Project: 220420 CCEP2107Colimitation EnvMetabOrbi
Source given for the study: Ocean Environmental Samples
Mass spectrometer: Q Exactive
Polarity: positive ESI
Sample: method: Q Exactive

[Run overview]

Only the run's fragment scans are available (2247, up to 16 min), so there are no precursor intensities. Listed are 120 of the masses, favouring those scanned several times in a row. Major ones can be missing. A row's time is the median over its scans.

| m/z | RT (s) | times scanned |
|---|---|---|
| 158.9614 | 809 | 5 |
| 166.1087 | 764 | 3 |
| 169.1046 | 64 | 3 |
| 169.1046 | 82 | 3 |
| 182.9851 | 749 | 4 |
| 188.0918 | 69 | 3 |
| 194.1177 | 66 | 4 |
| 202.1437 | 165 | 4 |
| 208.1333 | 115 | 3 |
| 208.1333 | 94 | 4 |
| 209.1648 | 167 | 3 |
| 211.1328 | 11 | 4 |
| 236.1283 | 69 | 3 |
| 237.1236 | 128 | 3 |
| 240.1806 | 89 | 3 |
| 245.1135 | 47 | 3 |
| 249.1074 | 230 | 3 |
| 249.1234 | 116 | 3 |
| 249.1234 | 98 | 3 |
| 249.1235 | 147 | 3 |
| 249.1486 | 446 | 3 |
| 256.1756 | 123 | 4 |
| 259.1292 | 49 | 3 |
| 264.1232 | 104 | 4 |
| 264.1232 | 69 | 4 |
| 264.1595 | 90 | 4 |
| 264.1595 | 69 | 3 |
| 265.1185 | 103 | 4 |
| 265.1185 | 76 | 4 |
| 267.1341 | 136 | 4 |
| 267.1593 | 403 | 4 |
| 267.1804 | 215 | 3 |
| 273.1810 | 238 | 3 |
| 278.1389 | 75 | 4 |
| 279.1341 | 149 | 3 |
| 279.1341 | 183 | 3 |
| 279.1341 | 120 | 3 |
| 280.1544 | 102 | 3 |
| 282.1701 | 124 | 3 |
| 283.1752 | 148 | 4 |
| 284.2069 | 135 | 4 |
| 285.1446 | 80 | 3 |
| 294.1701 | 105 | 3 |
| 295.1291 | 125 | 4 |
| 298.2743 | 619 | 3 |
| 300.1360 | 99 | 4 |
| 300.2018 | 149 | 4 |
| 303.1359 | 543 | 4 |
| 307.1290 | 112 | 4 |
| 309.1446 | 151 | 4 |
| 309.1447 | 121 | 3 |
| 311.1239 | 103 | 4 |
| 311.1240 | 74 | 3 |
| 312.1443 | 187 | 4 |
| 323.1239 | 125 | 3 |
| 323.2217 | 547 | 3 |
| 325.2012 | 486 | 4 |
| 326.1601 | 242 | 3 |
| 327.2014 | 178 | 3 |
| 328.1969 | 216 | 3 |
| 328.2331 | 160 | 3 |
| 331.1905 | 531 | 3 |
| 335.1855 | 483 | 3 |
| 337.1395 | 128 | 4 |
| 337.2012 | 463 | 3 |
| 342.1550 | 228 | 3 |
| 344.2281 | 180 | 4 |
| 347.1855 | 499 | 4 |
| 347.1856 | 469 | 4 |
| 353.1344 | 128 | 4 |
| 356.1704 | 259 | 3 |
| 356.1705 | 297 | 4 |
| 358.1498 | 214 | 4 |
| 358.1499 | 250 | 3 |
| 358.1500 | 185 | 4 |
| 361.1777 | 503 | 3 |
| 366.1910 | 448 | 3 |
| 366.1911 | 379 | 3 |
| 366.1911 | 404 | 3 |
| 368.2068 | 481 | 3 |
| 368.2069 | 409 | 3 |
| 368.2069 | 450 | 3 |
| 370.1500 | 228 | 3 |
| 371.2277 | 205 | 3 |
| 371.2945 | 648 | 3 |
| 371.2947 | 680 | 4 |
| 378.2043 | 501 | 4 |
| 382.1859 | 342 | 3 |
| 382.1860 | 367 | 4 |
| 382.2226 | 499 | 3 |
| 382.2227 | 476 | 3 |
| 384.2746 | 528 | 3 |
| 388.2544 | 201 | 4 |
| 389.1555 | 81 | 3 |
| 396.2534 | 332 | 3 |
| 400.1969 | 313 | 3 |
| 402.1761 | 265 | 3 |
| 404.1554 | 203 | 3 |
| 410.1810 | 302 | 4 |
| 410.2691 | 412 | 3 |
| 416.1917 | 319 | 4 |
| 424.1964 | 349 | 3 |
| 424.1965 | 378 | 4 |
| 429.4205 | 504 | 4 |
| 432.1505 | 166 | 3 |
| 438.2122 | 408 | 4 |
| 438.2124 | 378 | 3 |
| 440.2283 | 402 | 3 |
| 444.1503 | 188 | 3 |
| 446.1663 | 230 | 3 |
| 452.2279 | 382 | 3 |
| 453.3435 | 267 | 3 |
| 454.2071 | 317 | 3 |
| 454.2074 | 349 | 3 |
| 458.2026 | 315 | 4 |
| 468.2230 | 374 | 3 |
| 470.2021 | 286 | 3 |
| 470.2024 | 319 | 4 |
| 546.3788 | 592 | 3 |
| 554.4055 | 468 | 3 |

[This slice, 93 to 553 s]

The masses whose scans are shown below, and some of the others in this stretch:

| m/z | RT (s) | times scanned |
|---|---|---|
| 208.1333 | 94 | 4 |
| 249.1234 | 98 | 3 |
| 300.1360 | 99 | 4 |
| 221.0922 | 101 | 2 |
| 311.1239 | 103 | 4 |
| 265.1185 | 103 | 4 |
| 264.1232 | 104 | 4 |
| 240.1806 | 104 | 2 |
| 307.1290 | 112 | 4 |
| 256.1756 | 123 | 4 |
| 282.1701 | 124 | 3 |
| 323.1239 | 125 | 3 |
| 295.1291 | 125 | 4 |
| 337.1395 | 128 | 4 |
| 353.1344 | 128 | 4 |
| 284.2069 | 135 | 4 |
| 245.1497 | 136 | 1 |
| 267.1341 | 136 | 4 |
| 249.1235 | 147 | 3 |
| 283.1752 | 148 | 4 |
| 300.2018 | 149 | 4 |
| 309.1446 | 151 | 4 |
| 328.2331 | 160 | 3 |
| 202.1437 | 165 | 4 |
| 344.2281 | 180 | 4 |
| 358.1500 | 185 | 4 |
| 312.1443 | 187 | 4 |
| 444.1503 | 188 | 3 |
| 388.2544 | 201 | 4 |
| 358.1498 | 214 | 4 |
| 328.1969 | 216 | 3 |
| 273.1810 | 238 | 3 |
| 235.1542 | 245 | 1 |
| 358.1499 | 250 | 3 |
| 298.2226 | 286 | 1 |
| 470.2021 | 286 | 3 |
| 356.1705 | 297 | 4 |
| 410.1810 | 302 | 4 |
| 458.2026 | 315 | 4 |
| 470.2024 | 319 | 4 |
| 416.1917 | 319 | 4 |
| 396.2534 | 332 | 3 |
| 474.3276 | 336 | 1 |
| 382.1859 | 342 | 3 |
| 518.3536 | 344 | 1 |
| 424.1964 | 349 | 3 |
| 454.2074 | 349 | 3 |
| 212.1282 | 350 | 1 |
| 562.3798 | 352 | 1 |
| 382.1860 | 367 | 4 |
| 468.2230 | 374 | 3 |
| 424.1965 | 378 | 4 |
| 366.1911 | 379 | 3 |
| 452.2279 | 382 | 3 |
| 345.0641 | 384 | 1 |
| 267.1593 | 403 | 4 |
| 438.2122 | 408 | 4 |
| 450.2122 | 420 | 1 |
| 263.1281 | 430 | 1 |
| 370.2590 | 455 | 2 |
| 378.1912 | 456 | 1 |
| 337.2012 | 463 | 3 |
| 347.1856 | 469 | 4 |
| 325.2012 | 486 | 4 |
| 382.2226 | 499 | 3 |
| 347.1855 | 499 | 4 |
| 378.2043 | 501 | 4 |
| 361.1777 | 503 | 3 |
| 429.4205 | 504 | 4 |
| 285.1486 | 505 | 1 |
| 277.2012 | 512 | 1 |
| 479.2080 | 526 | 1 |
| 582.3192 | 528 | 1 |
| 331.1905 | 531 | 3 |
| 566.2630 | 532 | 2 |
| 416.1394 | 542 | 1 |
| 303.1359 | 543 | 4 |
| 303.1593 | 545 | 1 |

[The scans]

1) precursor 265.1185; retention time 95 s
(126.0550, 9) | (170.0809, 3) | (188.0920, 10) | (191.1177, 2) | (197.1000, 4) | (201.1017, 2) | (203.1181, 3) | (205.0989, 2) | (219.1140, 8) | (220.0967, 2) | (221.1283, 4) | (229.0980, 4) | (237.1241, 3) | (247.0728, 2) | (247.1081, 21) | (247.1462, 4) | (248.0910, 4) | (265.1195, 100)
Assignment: The ion is C13H17N2O4+.
Fragment ions:
- 126.0550 C6H8NO2+
- 170.0809 C8H12NO3+ (C5H5NO lost)
- 188.0920 C8H14NO4+ (C5H3N lost)
- 191.1177 C11H15N2O+ (C2H2O3 lost)
- 201.1017 C12H13N2O+ (CH2O2 + H2O lost)
- 203.1181 C12H15N2O+ (CH2O3 lost)
- 220.0967 C12H14NO3+ (CH3NO lost)
- 221.1283 C12H17N2O2+ (CO2 lost)
- 229.0980 C13H13N2O2+ (2 H2O lost)
- 237.1241 C12H17N2O3+ (CO lost)
- 247.1081 C13H15N2O3+ (H2O lost)
- 248.0910 C13H14NO4+ (NH3 lost)
- 265.1195 C13H17N2O4+ precursor

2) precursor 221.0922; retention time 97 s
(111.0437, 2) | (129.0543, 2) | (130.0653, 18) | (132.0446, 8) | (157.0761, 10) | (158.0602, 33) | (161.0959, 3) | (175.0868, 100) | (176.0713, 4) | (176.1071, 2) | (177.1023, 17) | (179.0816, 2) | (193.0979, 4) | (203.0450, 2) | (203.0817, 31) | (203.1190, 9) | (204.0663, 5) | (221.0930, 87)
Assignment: The ion is C11H13N2O3+.
Fragment ions:
- 130.0653 C9H8N+ (C2H5NO3 lost)
- 132.0446 C8H6NO+ (C3H7NO2 lost)
- 157.0761 C10H9N2+ (CH2O2 + H2O lost)
- 158.0602 C10H8NO+ (CH5NO2 lost)
- 175.0868 C10H11N2O+ (CH2O2 lost)
- 177.1023 C10H13N2O+ (CO2 lost)
- 203.0817 C11H11N2O2+ (H2O lost)
- 204.0663 C11H10NO3+ (NH3 lost)
- 221.0930 C11H13N2O3+ precursor

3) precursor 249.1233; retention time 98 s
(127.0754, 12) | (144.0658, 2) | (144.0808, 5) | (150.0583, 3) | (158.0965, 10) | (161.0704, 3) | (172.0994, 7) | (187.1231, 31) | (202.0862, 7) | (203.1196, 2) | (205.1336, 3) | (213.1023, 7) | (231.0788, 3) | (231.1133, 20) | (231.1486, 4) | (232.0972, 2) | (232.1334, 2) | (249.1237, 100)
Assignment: The ion is C13H17N2O3+.
Fragment ions:
- 127.0754 C7H11O2+
- 144.0658 C6H10NO3+
- 144.0808 C10H10N+
- 158.0965 C11H12N+ (C2H5NO3 lost)
- 161.0704 C9H9N2O+ (C4H8O2 lost)
- 172.0994 C11H12N2+•
- 187.1231 C12H15N2+ (CH2O3 lost)
- 202.0862 C12H12NO2+ (CH5NO lost)
- 205.1336 C12H17N2O+ (CO2 lost)
- 213.1023 C13H13N2O+ (2 H2O lost)
- 231.1133 C13H15N2O2+ (H2O lost)
- 232.0972 C13H14NO3+ (NH3 lost)
- 249.1237 C13H17N2O3+ precursor

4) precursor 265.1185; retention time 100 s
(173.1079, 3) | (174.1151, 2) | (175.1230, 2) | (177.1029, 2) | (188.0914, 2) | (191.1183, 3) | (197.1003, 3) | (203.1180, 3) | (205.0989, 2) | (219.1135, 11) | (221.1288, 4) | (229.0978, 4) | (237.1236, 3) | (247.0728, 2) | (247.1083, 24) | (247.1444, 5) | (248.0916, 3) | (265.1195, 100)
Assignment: The ion is C13H17N2O4+.
Fragment ions:
- 173.1079 C11H13N2+ (C2H4O4 lost)
- 175.1230 C11H15N2+ (C2H2O4 lost)
- 177.1029 C10H13N2O+ (C3H4O3 lost)
- 188.0914 C8H14NO4+ (C5H3N lost)
- 191.1183 C11H15N2O+ (C2H2O3 lost)
- 203.1180 C12H15N2O+ (CH2O3 lost)
- 219.1135 C12H15N2O2+ (CH2O2 lost)
- 221.1288 C12H17N2O2+ (CO2 lost)
- 229.0978 C13H13N2O2+ (2 H2O lost)
- 237.1236 C12H17N2O3+ (CO lost)
- 247.1083 C13H15N2O3+ (H2O lost)
- 248.0916 C13H14NO4+ (NH3 lost)
- 265.1195 C13H17N2O4+ precursor

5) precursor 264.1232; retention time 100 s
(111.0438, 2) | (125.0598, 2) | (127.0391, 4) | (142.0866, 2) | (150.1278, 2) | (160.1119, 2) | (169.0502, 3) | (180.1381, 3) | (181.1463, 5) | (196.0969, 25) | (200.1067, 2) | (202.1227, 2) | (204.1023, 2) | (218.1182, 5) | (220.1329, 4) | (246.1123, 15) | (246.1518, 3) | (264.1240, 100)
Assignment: The ion is C14H18NO4+.
Fragment ions:
- 111.0438 C6H7O2+
- 125.0598 C7H9O2+
- 127.0391 C6H7O3+
- 142.0866 C7H12NO2+
- 150.1278 C10H16N+
- 160.1119 C11H14N+
- 169.0502 C8H9O4+ (C6H9N lost)
- 180.1381 C11H18NO+ (C3O3 lost)
- 196.0969 C10H14NO3+ (C4H4O lost)
- 200.1067 C13H14NO+ (CH2O2 + H2O lost)
- 202.1227 C13H16NO+ (CH2O3 lost)
- 204.1023 C12H14NO2+ (C2H4O2 lost)
- 218.1182 C13H16NO2+ (CH2O2 lost)
- 220.1329 C13H18NO2+ (CO2 lost)
- 246.1123 C14H16NO3+ (H2O lost)
- 264.1240 C14H18NO4+ precursor

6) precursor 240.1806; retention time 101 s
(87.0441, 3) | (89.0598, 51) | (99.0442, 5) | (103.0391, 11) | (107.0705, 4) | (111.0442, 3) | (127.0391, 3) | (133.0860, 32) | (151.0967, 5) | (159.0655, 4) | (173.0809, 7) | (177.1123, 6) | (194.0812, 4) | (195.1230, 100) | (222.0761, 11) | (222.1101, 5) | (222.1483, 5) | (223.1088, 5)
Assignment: Ion C10H26NO5+, likely [M+NH4]+ of C10H22O5; structure open. Likely class: Organooxygen compounds.
Fragment ions:
- 89.0598 C4H9O2+
- 99.0442 C5H7O2+
- 103.0391 C4H7O3+
- 151.0967 C6H15O4+ (C4H11NO lost)
- 177.1123 C8H17O4+
- 195.1230 C8H19O5+ (C2H7N lost)
Chance of each structure for C10H22O5 [M+NH4]+:
- 3,6,9,12-Tetraoxatetradecan-1-ol, CCOCCOCCOCCOCCO, p=43%
- none of these, p=57%

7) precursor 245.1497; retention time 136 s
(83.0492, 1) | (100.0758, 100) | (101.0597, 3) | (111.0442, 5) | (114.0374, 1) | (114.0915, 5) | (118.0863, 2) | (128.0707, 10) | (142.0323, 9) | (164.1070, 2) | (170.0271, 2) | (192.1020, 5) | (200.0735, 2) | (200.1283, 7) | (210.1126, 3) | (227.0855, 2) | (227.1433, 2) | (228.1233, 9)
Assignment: Ion C11H21N2O4+, likely [M+H]+ of C11H20N2O4; structure open.
Fragment ions:
- 100.0758 C5H10NO+
- 111.0442 C6H7O2+
- 114.0915 C6H12NO+
- 128.0707 C6H10NO2+
- 192.1020 C11H14NO2+ (2 H2O + NH3 lost)
- 200.1283 C10H18NO3+ (CH3NO lost)
- 228.1233 C11H18NO4+ (NH3 lost)

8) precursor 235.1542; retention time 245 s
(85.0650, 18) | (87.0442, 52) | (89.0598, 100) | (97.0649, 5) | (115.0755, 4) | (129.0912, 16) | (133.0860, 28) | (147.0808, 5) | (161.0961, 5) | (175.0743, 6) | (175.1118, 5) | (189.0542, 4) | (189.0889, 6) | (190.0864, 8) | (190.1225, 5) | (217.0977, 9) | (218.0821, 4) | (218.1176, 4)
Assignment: Ion C11H23O5+, likely [M+H]+ of C11H22O5; structure open.
Fragment ions:
- 85.0650 C5H9O+
- 87.0442 C4H7O2+
- 89.0598 C4H9O2+
- 97.0649 C6H9O+
- 115.0755 C6H11O2+
- 129.0912 C7H13O2+
- 133.0860 C6H13O3+
- 147.0808 C10H11O+

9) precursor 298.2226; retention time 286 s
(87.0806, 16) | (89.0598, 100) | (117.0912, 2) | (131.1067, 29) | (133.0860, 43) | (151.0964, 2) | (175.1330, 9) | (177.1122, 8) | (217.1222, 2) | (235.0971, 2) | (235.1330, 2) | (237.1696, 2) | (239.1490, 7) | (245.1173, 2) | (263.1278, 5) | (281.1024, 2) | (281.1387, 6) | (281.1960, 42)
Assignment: Ion C13H32NO6+, likely [M+NH4]+ of C13H28O6; structure open.
Fragment ions:
- 87.0806 C5H11O+
- 89.0598 C4H9O2+
- 131.1067 C7H15O2+
- 133.0860 C6H13O3+
- 239.1490 C10H23O6+ (C3H9N lost)
- 281.1960 C13H29O6+ (NH3 lost)
Chance of each structure for C13H28O6 [M+NH4]+:
- 2-[2-[2-[2-(2-propoxyethoxy)ethoxy]ethoxy]ethoxy]ethanol, CCCOCCOCCOCCOCCOCCO, p=46%
- none of these, p=54%

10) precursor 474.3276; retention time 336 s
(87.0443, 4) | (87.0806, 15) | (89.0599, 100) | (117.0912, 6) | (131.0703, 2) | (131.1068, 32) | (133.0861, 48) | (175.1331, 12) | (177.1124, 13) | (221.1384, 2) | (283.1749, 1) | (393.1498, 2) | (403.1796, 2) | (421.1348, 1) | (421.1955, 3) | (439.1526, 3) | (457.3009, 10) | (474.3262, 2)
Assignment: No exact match. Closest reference: undecaethylene glycol, OCCOCCOCCOCCOCCOCCOCCOCCOCCOCCOCCO ([M+NH4]+ 520.3328), shifted by -46.0055 (-CH2O2). Formula C21H44O10, [M+NH4]+. The link is tentative.
Fragment ions:
- 87.0443 C4H7O2+
- 87.0806 C5H11O+
- 89.0599 C4H9O2+
- 131.0703 C6H11O3+
- 131.1068 C7H15O2+
- 133.0861 C6H13O3+
- 175.1331 C9H19O3+
- 177.1124 C8H17O4+
- 221.1384 C10H21O5+
- 457.3009 C21H45O10+ (NH3 lost)
- 474.3262 C21H48NO10+ precursor

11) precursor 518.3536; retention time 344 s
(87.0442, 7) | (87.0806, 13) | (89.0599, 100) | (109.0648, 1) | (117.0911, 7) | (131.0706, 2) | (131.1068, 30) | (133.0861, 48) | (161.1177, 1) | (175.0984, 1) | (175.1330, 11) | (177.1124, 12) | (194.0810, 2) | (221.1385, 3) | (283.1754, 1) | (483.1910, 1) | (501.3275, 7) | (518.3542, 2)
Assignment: Level 3: related to the [M+NH4]+ ion of dodecaethylene glycol, OCCOCCOCCOCCOCCOCCOCCOCCOCCOCCOCCOCCO, with -CH2O2 (-46.0055 Da). That gives C23H48O11 ([M+NH4]+). The link is tentative.
Fragment ions:
- 87.0442 C4H7O2+
- 87.0806 C5H11O+
- 89.0599 C4H9O2+
- 117.0911 C6H13O2+
- 131.0706 C6H11O3+
- 131.1068 C7H15O2+
- 133.0861 C6H13O3+
- 175.1330 C9H19O3+
- 177.1124 C8H17O4+
- 221.1385 C10H21O5+
- 501.3275 C23H49O11+ (NH3 lost)
- 518.3542 C23H52NO11+ precursor

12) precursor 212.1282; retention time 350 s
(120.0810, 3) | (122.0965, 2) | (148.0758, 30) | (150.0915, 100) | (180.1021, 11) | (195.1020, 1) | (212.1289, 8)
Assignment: Ion C11H18NO3+, likely [M+H]+ of C11H17NO3; structure open.
Fragment ions:
- 148.0758 C9H10NO+
- 150.0915 C9H12NO+ (C2H6O2 lost)
- 180.1021 C10H14NO2+ (CH4O lost)
- 212.1289 C11H18NO3+ precursor

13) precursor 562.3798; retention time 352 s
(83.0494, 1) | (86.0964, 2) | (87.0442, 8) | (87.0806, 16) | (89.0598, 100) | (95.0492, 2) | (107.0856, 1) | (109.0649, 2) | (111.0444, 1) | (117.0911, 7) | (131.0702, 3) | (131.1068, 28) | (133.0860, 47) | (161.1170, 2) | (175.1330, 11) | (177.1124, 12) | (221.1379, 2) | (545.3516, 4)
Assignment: Ion C25H56NO12+, likely [M+NH4]+ of C25H52O12; structure open. Likely class: Organooxygen compounds.
Fragment ions:
- 87.0442 C4H7O2+
- 87.0806 C5H11O+
- 89.0598 C4H9O2+
- 117.0911 C6H13O2+
- 131.1068 C7H15O2+
- 133.0860 C6H13O3+
- 175.1330 C9H19O3+
- 177.1124 C8H17O4+
Chance of each structure for C25H52O12 [M+NH4]+:
- CCCOCCOCCOCCOCCOCCOCCOCCOCCOCCOCCOCCO, p=43%
- CC(C)OCCOCCOCCOCCOCCOCCOCCOCCOCCOCCOCCO, p=24%
- none of these, p=33%

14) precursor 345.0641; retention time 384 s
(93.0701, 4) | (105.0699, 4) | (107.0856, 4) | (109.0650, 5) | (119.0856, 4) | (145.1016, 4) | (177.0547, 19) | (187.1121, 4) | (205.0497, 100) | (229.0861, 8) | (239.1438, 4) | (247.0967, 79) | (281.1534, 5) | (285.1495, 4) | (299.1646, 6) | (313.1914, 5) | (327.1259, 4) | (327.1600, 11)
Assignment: Ion C14H17O8S+, likely [M+H]+ of C14H16O8S; structure open.
Fragment ions:
- 93.0701 C7H9+
- 107.0856 C8H11+
- 109.0650 C7H9O+
- 177.0547 C10H9O3+
- 187.1121 C13H15O+
- 205.0497 C11H9O4+
- 247.0967 C14H15O4+ (H2O4S lost)

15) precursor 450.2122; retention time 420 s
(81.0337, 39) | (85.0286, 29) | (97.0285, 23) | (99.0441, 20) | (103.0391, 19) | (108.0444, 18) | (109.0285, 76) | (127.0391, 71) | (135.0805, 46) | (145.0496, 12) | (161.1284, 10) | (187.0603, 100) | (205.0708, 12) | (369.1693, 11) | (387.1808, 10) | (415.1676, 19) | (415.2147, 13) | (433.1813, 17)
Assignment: Ion C23H32NO8+, likely [M+NH4]+ of C23H28O8; structure open.
Fragment ions:
- 81.0337 C5H5O+
- 85.0286 C4H5O2+
- 97.0285 C5H5O2+
- 99.0441 C5H7O2+
- 103.0391 C4H7O3+
- 109.0285 C6H5O2+
- 127.0391 C6H7O3+
- 135.0805 C9H11O+
- 145.0496 C6H9O4+
- 187.0603 C8H11O5+
- 205.0708 C8H13O6+
- 369.1693 C22H25O5+
- 387.1808 C22H27O6+ (CH5NO2 lost)

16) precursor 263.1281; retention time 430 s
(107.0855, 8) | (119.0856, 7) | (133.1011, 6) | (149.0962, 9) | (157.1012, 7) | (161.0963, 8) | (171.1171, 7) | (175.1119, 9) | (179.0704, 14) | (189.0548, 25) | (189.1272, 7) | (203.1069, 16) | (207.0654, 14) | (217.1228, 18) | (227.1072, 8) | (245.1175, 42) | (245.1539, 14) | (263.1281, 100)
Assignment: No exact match. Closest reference: Terrecyclic Acid, C=C1C(=O)CC2C3CCC(C(=O)O)C12CC3(C)C ([M+H]+ 249.1485), shifted by +13.9793 (+O -H2). Formula C15H18O4, [M+H]+. Treat the relationship as a lead only.
Fragment ions:
- 107.0855 C8H11+
- 119.0856 C9H11+
- 133.1011 C10H13+
- 149.0962 C10H13O+
- 157.1012 C12H13+
- 161.0963 C11H13O+
- 171.1171 C13H15+ (C2H4O4 lost)
- 175.1119 C12H15O+ (C3H4O3 lost)
- 179.0704 C10H11O3+ (C5H8O lost)
- 189.0548 C11H9O3+ (C4H10O lost)
- 189.1272 C13H17O+ (C2H2O3 lost)
- 203.1069 C13H15O2+ (C2H4O2 lost)
- 207.0654 C11H11O4+ (C4H8 lost)
- 217.1228 C14H17O2+ (CH2O2 lost)
- 227.1072 C15H15O2+ (2 H2O lost)
- 245.1175 C15H17O3+ (H2O lost)
- 263.1281 C15H19O4+ precursor

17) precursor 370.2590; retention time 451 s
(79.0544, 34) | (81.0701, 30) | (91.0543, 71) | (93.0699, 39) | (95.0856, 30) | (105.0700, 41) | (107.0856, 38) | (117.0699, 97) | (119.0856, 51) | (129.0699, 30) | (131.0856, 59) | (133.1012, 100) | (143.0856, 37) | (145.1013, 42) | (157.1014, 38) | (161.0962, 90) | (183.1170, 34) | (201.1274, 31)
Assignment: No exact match. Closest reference: 7-hydroxy-1,4a-dimethyl-9-oxo-7-propan-2-yl-2,3,4,4b,5,6,10,10a-octahydrophenanthrene-1-carboxylic acid, CC(C)C1(O)C=C2C(=O)CC3C(C)(C(=O)O)CCCC3(C)C2CC1 ([M+NH4]+ 352.2482), shifted by +18.0106 (+H2O). Ion formula C20H36NO5+. The formula is firmer than the structure.
Fragment ions:
- 79.0544 C6H7+
- 81.0701 C6H9+
- 91.0543 C7H7+
- 93.0699 C7H9+
- 95.0856 C7H11+
- 105.0700 C8H9+
- 107.0856 C8H11+
- 117.0699 C9H9+
- 119.0856 C9H11+
- 129.0699 C10H9+
- 131.0856 C10H11+
- 133.1012 C10H13+
- 143.0856 C11H11+
- 145.1013 C11H13+
- 157.1014 C12H13+
- 161.0962 C11H13O+
- 183.1170 C14H15+
- 201.1274 C14H17O+

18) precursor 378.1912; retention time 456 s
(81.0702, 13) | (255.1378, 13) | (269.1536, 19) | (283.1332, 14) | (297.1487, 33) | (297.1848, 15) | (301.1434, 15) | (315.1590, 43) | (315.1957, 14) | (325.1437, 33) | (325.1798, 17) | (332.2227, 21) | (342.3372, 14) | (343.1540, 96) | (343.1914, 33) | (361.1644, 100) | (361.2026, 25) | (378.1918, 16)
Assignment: The ion is C20H28NO6+.
Fragment ions:
- 81.0702 C6H9+
- 255.1378 C17H19O2+
- 269.1536 C18H21O2+
- 283.1332 C18H19O3+
- 297.1487 C19H21O3+
- 301.1434 C18H21O4+ (C2H7NO2 lost)
- 315.1590 C19H23O4+ (CH5NO2 lost)
- 325.1437 C20H21O4+ (2 H2O + NH3 lost)
- 343.1540 C20H23O5+ (H2O + NH3 lost)
- 361.1644 C20H25O6+ (NH3 lost)
- 378.1918 C20H28NO6+ precursor

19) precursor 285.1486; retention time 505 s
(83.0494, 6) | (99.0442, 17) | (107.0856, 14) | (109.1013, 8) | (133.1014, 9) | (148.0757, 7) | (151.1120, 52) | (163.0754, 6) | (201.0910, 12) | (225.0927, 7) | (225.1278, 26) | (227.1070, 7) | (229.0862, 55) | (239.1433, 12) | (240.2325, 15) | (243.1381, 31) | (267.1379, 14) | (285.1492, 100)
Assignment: The ion is C18H21O3+.
Fragment ions:
- 83.0494 C5H7O+
- 99.0442 C5H7O2+
- 107.0856 C8H11+
- 109.1013 C8H13+
- 133.1014 C10H13+
- 151.1120 C10H15O+
- 163.0754 C10H11O2+
- 201.0910 C13H13O2+ (C5H8O lost)
- 225.1278 C16H17O+ (C2H4O2 lost)
- 227.1070 C15H15O2+ (C3H6O lost)
- 229.0862 C14H13O3+ (C4H8 lost)
- 239.1433 C17H19O+ (CH2O2 lost)
- 243.1381 C16H19O2+ (C2H2O lost)
- 267.1379 C18H19O2+ (H2O lost)
- 285.1492 C18H21O3+ precursor

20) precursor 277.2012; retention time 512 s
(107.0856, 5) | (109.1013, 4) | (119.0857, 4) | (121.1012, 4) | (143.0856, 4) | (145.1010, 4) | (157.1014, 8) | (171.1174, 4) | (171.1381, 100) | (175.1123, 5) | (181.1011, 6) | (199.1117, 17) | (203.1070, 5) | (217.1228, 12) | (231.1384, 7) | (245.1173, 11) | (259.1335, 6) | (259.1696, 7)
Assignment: Ion C14H29O5+, likely [M+H]+ of C14H28O5; structure open.
Fragment ions:
- 107.0856 C8H11+
- 119.0857 C9H11+
- 143.0856 C11H11+
- 145.1010 C11H13+
- 171.1381 C10H19O2+
- 175.1123 C12H15O+
Chance of each structure for C14H28O5 [M+H]+:
- 2-[2-(2-hydroxyethoxy)ethoxy]ethyl octanoate, CCCCCCCC(=O)OCCOCCOCCO, p=18%
- none of these, p=82%

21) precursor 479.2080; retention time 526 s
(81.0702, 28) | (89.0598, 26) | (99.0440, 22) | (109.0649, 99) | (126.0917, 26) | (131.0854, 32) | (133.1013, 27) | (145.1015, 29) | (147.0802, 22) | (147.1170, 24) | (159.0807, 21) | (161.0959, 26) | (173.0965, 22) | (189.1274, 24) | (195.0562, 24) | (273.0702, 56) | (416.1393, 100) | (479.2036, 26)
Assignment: Small ions: 161.0959 C11H13O+, 147.1170 C11H15+, 147.0802 C10H11O+, 145.1015 C11H13+, 133.1013 C10H13+, 131.0854 C10H11+, 126.0917 C7H12NO+, 109.0649 C7H9O+, 99.0440 C5H7O2+, 89.0598 C4H9O2+, 81.0702 C6H9+. Ranked ion formulas (unconfirmed): C29H27N4O3+ 0.33. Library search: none.

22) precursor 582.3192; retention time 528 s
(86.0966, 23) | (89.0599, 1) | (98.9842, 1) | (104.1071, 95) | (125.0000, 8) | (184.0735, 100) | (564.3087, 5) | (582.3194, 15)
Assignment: Best ion formula, uncertain: C30H49NO8P+. Likely class: Glycerophospholipids.
Fragment ions:
- 86.0966 C5H12N+
- 104.1071 C5H14NO+
- 125.0000 C2H6O4P+
- 184.0735 C5H15NO4P+
- 564.3087 C30H47NO7P+ (H2O lost)
- 582.3194 C30H49NO8P+ precursor

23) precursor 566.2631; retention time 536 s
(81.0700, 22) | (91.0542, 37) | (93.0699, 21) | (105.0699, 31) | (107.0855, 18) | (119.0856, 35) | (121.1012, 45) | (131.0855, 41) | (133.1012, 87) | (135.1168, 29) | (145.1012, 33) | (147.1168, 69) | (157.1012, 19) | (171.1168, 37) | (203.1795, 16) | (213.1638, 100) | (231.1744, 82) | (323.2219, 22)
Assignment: Tentatively the lipid SQMG 16:4 (C25H40O11S, [M+NH4]+).
Fragment ions:
- 81.0700 C6H9+
- 91.0542 C7H7+
- 93.0699 C7H9+
- 105.0699 C8H9+
- 107.0855 C8H11+
- 119.0856 C9H11+
- 121.1012 C9H13+
- 131.0855 C10H11+
- 133.1012 C10H13+
- 135.1168 C10H15+
- 145.1012 C11H13+
- 147.1168 C11H15+
- 157.1012 C12H13+
- 171.1168 C13H15+
- 203.1795 C15H23+
- 213.1638 C16H21+
- 231.1744 C16H23O+
- 323.2219 C19H31O4+

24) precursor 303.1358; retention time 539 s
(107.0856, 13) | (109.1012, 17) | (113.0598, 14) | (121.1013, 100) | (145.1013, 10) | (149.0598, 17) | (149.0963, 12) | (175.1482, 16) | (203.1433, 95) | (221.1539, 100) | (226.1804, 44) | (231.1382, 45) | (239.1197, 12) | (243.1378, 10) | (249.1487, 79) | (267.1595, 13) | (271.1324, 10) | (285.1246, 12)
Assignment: Neutral losses: H2O to 285.1246, HCl to 267.1595, CH2O2 + H2O to 239.1197. Small ions: 149.0963 C10H13O+, 145.1013 C11H13+, 121.1013 C9H13+, 113.0598 C6H9O2+, 109.1012 C8H13+, 107.0856 C8H11+. Ranked ion formulas (unconfirmed): C14H24O5P+ 0.22. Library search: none.

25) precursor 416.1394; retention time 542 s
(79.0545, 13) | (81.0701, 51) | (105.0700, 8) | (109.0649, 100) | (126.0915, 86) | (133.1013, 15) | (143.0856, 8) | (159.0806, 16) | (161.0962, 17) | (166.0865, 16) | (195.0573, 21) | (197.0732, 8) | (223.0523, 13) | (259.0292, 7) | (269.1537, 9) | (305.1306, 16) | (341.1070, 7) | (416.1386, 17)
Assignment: Best ion formula, uncertain: C20H28Cl2NO4+.
Fragment ions:
- 79.0545 C6H7+
- 81.0701 C6H9+
- 105.0700 C8H9+
- 109.0649 C7H9O+
- 126.0915 C7H12NO+
- 133.1013 C10H13+
- 143.0856 C11H11+
- 159.0806 C11H11O+
- 161.0962 C11H13O+
- 166.0865 C9H12NO2+
- 195.0573 C11H12ClO+
- 197.0732 C11H14ClO+
- 223.0523 C12H12ClO2+
- 259.0292 C12H13Cl2O2+
- 269.1537 C18H21O2+
- 305.1306 C18H22ClO2+
- 341.1070 C18H23Cl2O2+ (C2H5NO2 lost)
- 416.1386 C20H28Cl2NO4+ precursor

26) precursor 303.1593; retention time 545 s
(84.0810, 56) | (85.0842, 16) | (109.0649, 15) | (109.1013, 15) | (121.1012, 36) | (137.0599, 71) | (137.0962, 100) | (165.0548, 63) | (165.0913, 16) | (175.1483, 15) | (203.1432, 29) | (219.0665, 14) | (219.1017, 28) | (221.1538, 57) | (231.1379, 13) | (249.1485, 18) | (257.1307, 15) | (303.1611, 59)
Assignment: Small ions: 165.0913 C10H13O2+, 137.0962 C9H13O+, 137.0599 C8H9O2+, 121.1012 C9H13+, 109.1013 C8H13+, 109.0649 C7H9O+, 84.0810 C5H10N+. No formula scored well. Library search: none.

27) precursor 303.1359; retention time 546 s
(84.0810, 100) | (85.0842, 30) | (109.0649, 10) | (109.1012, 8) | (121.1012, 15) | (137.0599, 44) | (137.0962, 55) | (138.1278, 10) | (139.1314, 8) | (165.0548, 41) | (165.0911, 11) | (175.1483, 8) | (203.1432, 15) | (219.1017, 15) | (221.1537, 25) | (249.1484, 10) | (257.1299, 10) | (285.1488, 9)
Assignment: Small ions: 165.0911 C10H13O2+, 138.1278 C9H16N+, 137.0962 C9H13O+, 137.0599 C8H9O2+, 121.1012 C9H13+, 109.1012 C8H13+, 109.0649 C7H9O+, 84.0810 C5H10N+. No formula scored well. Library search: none.

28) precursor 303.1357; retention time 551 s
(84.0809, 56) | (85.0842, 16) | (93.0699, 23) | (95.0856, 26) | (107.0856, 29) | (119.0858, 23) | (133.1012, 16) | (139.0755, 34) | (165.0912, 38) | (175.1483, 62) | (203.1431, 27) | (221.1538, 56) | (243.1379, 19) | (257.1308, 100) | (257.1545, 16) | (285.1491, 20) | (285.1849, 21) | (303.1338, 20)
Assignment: Neutral losses: CH2O2 to 257.1308. Small ions: 165.0912 C10H13O2+, 139.0755 C8H11O2+, 133.1012 C10H13+, 119.0858 C9H11+, 107.0856 C8H11+, 95.0856 C7H11+, 93.0699 C7H9+, 84.0809 C5H10N+. No formula scored well. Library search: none.

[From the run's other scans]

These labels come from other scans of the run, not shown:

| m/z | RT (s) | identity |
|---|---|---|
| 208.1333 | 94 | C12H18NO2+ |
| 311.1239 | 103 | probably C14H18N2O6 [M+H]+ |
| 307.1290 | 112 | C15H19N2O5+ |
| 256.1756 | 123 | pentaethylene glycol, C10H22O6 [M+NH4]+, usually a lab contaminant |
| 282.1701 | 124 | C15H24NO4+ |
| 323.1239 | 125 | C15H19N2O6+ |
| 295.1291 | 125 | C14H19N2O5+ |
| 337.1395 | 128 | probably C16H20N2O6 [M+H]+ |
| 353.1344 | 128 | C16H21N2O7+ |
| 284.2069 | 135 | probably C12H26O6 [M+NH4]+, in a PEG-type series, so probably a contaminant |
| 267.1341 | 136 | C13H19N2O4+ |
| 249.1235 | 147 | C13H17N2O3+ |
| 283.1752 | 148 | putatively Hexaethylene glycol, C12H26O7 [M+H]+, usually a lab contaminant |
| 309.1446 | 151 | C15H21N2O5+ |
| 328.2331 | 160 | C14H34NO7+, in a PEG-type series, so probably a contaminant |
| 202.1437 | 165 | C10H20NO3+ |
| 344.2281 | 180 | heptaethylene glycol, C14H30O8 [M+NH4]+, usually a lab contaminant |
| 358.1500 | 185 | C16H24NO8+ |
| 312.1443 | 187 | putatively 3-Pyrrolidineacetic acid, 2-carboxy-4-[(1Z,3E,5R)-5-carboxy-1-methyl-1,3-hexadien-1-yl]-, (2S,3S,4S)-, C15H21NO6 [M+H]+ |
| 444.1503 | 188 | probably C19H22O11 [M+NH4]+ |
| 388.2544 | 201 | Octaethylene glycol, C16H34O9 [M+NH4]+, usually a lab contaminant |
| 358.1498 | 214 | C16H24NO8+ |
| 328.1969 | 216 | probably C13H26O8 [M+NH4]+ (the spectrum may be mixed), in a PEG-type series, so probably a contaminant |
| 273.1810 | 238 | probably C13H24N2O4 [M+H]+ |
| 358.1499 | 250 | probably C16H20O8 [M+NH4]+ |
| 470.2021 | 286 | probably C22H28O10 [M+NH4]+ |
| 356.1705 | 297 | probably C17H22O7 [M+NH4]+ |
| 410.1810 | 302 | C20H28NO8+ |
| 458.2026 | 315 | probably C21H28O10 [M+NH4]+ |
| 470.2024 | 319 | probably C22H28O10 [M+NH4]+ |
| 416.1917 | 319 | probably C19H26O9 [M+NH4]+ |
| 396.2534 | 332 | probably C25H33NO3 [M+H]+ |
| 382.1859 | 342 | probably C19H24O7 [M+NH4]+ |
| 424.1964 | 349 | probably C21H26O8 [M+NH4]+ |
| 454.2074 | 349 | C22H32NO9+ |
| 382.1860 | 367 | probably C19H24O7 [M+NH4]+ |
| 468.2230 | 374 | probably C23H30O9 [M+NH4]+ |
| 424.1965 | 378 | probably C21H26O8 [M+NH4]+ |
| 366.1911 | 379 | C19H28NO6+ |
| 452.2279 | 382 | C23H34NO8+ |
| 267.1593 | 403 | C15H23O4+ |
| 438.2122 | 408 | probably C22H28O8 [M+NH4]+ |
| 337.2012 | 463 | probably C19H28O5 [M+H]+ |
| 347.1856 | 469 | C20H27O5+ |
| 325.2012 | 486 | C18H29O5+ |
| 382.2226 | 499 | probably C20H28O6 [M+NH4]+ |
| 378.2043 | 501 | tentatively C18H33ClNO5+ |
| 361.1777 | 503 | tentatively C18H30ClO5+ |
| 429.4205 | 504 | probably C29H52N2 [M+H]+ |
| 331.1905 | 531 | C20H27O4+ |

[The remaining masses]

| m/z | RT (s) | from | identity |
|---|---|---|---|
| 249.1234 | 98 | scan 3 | C13H17N2O3+ |
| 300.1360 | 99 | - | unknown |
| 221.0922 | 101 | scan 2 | C11H13N2O3+ |
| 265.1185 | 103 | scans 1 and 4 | C13H17N2O4+ |
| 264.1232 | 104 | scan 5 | C14H18NO4+ |
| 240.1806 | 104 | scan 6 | probably C10H22O5 [M+NH4]+, in a PEG-type series, so probably a contaminant |
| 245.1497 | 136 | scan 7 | probably C11H20N2O4 [M+H]+ |
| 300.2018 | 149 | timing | probably [M+NH4]+ of the molecule that gives 283.1752 (putatively Hexaethylene glycol), usually a lab contaminant |
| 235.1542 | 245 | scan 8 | probably C11H22O5 [M+H]+ |
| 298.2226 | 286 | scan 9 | probably C13H28O6 [M+NH4]+, in a PEG-type series, so probably a contaminant |
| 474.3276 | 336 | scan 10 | probably C21H44O10 [M+NH4]+, in a PEG-type series, so probably a contaminant |
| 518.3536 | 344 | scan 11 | probably C23H48O11 [M+NH4]+, in a PEG-type series, so probably a contaminant |
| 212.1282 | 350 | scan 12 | probably C11H17NO3 [M+H]+ |
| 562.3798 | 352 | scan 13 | probably C25H52O12 [M+NH4]+, in a PEG-type series, so probably a contaminant |
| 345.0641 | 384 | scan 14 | probably C14H16O8S [M+H]+ |
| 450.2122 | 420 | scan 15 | probably C23H28O8 [M+NH4]+ |
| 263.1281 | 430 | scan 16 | probably C15H18O4 [M+H]+ |
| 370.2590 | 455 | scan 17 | C20H36NO5+ |
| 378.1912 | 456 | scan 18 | C20H28NO6+ |
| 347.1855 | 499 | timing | probably [M+H-H2O]+ of the molecule that gives 382.2226 (C20H28O6) |
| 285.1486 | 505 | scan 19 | C18H21O3+ |
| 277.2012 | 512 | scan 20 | probably C14H28O5 [M+H]+ |
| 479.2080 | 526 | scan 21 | unknown |
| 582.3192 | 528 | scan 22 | tentatively C30H49NO8P+ |
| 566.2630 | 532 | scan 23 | tentatively SQMG 16:4, C25H40O11S [M+NH4]+ |
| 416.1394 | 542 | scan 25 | tentatively C20H28Cl2NO4+ |
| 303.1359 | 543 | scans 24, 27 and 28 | unknown |
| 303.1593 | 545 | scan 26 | unknown |

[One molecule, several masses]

- At 148 s, 2 masses probably come from one molecule, putatively Hexaethylene glycol (C12H26O7), usually a lab contaminant: 283.1752 [M+H]+ and 300.2018 [M+NH4]+.
- At 499 s, 2 masses probably come from one molecule, C20H28O6: 382.2226 [M+NH4]+ and 347.1855 [M+H-H2O]+.